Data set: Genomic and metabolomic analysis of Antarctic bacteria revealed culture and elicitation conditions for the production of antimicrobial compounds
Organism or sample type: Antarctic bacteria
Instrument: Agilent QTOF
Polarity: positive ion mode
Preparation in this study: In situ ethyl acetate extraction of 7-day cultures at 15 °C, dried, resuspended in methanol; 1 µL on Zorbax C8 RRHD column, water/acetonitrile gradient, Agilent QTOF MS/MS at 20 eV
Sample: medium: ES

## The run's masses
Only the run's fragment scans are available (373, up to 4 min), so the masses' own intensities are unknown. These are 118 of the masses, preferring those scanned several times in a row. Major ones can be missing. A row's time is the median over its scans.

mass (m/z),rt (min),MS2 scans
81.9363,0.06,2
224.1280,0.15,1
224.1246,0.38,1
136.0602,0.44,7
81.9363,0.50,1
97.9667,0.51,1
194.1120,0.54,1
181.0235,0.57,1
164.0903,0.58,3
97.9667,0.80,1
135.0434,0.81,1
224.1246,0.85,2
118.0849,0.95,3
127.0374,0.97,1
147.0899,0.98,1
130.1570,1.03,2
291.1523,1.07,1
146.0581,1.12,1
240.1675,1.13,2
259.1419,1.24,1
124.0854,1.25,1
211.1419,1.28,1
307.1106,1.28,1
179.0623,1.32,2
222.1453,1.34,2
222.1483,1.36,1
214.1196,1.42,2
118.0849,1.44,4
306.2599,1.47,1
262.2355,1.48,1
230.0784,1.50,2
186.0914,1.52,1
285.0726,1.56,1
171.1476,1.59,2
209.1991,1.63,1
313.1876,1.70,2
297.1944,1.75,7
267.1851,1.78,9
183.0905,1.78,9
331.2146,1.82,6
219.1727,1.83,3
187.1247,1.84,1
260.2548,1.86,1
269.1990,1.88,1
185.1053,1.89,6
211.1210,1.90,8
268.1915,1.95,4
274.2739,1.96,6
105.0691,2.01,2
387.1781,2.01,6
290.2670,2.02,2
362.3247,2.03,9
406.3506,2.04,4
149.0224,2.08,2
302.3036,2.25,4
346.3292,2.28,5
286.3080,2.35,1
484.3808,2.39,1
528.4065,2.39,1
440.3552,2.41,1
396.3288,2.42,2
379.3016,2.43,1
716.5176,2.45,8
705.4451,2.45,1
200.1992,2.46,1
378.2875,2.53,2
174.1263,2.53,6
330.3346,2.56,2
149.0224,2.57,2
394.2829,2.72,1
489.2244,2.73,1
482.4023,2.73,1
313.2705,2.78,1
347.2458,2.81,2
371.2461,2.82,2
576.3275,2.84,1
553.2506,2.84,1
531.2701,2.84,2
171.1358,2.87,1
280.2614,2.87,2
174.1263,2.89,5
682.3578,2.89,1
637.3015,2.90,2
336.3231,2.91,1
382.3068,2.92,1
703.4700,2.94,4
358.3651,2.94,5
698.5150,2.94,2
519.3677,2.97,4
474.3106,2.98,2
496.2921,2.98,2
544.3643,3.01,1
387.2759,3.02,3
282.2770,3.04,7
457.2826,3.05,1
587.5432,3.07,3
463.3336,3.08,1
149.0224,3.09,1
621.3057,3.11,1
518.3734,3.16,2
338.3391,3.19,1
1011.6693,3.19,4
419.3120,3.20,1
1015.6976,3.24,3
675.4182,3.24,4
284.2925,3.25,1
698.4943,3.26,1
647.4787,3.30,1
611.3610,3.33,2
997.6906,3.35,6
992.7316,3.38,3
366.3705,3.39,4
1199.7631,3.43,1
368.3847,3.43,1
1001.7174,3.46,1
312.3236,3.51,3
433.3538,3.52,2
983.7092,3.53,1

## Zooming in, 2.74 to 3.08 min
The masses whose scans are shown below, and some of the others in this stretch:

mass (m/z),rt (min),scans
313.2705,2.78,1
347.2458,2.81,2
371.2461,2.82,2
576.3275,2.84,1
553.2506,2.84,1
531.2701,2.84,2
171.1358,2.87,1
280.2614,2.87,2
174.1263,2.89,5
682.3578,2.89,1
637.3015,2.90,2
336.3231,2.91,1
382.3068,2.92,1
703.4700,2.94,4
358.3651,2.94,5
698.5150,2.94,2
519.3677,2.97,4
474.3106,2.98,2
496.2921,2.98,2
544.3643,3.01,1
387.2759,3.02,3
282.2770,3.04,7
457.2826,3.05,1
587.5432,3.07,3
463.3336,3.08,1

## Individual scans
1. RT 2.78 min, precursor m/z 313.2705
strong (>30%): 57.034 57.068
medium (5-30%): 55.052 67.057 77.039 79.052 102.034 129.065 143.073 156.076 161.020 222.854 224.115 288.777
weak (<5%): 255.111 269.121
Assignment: Ion formula C19H37O3+; adduct and structure open. A better scan would help confirm this. Some main peaks are unassigned, so the spectrum may be mixed.

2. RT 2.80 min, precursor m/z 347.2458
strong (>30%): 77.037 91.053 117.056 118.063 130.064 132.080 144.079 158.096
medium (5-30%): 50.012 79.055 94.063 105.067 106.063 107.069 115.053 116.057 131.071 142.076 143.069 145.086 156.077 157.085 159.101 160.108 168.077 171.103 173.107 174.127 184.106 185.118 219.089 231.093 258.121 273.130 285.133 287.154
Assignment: Best ion formula, uncertain: C24H31N2+.
Structure candidates for C24H30N2 [M+H]+, most likely first: CC1=CC(C)(C)Nc2ccc(C3(C)CC(C)(C)Nc4ccccc43)cc21 (16%) | something else (84%)
Fragment ions: 77.037 C6H5+ | 79.055 C6H7+ | 91.053 C7H7+ | 106.063 C7H8N+ | 115.053 C9H7+ | 118.063 C8H8N+ | 130.064 C9H8N+ | 132.080 C9H10N+ | 144.079 C10H10N+ | 158.096 C11H12N+ | 173.107 C11H13N2+ | 174.127 C12H16N+

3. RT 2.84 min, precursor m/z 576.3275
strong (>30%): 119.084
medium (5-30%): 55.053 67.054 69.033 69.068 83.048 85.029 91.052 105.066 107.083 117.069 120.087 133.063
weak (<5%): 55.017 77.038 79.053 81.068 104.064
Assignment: Small ions: 85.029 C4H5O2+, 67.054 C5H7+, 55.053 C4H7+. No formula scored well. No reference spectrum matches.

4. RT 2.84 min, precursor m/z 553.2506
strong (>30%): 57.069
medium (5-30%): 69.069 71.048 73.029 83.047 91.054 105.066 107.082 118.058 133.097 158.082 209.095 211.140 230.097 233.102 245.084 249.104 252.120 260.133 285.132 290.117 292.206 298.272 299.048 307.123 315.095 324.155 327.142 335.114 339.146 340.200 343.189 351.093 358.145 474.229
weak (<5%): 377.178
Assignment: Small ions: 91.054 C7H7+, 73.029 C3H5O2+, 69.069 C5H9+, 57.069 C4H9+. No formula scored well. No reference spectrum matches.

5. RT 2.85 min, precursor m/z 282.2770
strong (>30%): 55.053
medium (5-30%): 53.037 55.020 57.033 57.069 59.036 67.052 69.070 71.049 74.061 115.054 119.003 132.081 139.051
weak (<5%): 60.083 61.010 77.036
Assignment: A weak lead: FA 18:1 amide, C18H35NO, [M+H]+.
Fragment ions: 53.037 C4H5+ | 55.053 C4H7+ | 57.033 C3H5O+ | 57.069 C4H9+ | 69.070 C5H9+ | 71.049 C4H7O+ | 74.061 C3H8NO+

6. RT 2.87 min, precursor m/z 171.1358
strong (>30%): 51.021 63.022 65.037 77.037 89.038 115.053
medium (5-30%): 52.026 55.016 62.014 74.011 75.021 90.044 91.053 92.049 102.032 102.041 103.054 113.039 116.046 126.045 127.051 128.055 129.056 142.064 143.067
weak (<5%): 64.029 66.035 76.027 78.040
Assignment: No formula scored well. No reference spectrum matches.

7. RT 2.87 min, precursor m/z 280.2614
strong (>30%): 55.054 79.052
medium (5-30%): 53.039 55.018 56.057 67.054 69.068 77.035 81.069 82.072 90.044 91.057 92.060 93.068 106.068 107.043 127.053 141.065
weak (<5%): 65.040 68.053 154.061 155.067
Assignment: Best ion formula, uncertain: C18H34NO+. A better scan would help confirm this.
Fragment ions: 53.039 C4H5+ | 55.018 C3H3O+ | 55.054 C4H7+ | 67.054 C5H7+ | 69.068 C5H9+ | 81.069 C6H9+ | 93.068 C7H9+

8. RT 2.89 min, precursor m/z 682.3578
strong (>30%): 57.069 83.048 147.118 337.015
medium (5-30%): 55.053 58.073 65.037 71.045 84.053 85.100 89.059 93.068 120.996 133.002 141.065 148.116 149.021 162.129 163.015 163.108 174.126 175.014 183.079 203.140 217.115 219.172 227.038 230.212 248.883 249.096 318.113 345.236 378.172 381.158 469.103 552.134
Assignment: Small ions: 89.059 C4H9O2+, 85.100 C6H13+, 57.069 C4H9+, 55.053 C4H7+. No formula scored well. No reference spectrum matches.

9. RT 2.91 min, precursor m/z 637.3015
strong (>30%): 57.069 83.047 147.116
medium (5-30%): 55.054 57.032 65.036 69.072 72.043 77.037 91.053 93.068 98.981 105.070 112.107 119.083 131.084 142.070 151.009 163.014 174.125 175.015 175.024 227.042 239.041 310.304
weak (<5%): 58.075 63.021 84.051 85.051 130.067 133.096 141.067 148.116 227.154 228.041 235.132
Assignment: Small ions: 72.043 C3H6NO+, 57.069 C4H9+, 57.032 C3H5O+, 55.054 C4H7+. No formula scored well. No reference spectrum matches.

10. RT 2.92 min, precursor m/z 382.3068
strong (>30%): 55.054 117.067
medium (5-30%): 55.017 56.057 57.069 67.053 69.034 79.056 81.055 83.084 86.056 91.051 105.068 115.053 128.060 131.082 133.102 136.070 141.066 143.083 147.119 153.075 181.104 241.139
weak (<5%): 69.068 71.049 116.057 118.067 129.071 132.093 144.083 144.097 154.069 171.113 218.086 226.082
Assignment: Small ions: 83.084 C6H11+, 79.056 C6H7+, 57.069 C4H9+, 55.054 C4H7+, 55.017 C3H3O+. No formula scored well. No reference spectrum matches.

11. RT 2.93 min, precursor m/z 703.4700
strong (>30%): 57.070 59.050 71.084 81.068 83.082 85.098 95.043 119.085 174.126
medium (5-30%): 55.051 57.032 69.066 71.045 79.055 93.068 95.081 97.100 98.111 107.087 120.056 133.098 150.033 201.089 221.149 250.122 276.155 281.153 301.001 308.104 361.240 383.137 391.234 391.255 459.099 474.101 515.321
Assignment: Small ions: 107.087 C8H11+, 97.100 C7H13+, 79.055 C6H7+, 59.050 C3H7O+, 57.070 C4H9+, 57.032 C3H5O+. No formula scored well. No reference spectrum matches.

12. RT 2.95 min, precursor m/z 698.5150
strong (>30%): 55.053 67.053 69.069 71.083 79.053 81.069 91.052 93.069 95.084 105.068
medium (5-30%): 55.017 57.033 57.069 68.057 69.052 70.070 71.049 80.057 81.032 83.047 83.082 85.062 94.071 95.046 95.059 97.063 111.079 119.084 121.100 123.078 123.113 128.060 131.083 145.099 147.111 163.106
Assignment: Best ion formula, uncertain: C39H72NO9+.
Fragment ions: 55.017 C3H3O+ | 55.053 C4H7+ | 57.033 C3H5O+ | 57.069 C4H9+ | 67.053 C5H7+ | 69.069 C5H9+ | 71.049 C4H7O+ | 79.053 C6H7+ | 81.032 C5H5O+ | 81.069 C6H9+ | 83.047 C5H7O+ | 91.052 C7H7+ | 93.069 C7H9+ | 95.084 C7H11+ | 97.063 C6H9O+ | 105.068 C8H9+ | 111.079 C7H11O+ | 119.084 C9H11+ | 121.100 C9H13+ | 145.099 C11H13+

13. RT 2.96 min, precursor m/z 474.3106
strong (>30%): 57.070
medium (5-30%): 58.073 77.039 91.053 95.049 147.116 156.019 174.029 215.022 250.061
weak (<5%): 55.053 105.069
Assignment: Best ion formula, uncertain: C28H45NO3P+. Class: Benzene and substituted derivatives.
Structure candidates for C28H44NO3P [M+H]+, most likely first: CC(C)(C)c1ccc(OP(N)(=O)Oc2ccc(C(C)(C)C)cc2C(C)(C)C)c(C(C)(C)C)c1 (in silico) (15%) | something else (85%)
Fragment ions: 55.053 C4H7+ | 57.070 C4H9+ | 77.039 C6H5+ | 91.053 C7H7+ | 147.116 C11H15+ | 174.029 C6H9NO3P+ | 250.061 C12H13NO3P+

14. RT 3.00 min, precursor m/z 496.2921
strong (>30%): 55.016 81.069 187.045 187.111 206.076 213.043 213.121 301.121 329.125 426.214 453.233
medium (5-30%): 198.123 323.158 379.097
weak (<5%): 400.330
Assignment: Best ion formula, uncertain: C28H44NNaO3P+. This ion alone may not settle the call.

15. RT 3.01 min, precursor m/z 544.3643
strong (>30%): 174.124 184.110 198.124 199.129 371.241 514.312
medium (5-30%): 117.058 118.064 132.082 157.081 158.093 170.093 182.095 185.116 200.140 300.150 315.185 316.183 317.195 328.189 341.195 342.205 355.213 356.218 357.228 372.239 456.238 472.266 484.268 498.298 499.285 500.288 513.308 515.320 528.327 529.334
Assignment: Best ion formula, uncertain: C38H46N3+. A better scan would help confirm this. Some main peaks are unassigned, so the spectrum may be mixed.

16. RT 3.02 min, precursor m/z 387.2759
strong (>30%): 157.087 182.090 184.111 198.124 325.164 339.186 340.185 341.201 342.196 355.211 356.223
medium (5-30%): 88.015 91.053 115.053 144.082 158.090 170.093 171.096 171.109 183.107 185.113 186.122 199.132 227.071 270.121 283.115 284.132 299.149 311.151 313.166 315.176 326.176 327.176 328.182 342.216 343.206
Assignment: Best ion formula, uncertain: C27H35N2+. Some main peaks are unassigned, so the spectrum may be mixed.

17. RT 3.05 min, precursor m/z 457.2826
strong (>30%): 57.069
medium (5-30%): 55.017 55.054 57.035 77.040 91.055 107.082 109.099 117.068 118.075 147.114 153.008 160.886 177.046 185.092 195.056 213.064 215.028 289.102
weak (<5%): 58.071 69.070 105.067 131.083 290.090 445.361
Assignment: Likely formula C28H41O3P ([M+H]+, ion C28H42O3P+). Class: Benzene and substituted derivatives.
Fragment ions: 55.054 C4H7+ | 57.069 C4H9+ | 77.040 C6H5+ | 91.055 C7H7+ | 117.068 C9H9+

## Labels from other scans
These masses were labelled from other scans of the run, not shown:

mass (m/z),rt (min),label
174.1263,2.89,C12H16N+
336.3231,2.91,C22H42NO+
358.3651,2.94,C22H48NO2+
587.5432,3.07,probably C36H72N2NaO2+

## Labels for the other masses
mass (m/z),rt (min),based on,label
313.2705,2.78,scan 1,probably C19H37O3+ (the spectrum may be mixed)
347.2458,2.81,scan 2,tentatively C24H31N2+
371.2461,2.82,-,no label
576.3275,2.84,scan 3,no label
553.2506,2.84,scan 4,no label
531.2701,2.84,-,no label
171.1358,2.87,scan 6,no label
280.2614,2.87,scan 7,tentatively C18H34NO+
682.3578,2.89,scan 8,no label
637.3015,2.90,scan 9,no label
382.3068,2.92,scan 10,no label
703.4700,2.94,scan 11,no label
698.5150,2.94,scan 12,tentatively C39H72NO9+
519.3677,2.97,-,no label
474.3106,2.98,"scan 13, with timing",probably [M+NH4]+ of the molecule that gives 457.2826 (C28H41O3P)
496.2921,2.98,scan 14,tentatively C28H44NNaO3P+
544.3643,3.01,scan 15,tentatively C38H46N3+ (the spectrum may be mixed)
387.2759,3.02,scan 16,tentatively C27H35N2+ (the spectrum may be mixed)
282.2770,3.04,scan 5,"tentatively FA 18:1 amide, C18H35NO [M+H]+, usually a lab contaminant"
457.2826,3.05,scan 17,probably C28H41O3P [M+H]+
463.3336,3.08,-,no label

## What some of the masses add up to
- At 3.05 min, 2 masses probably come from one molecule, C28H41O3P: 457.2826 [M+H]+ and 474.3106 [M+NH4]+.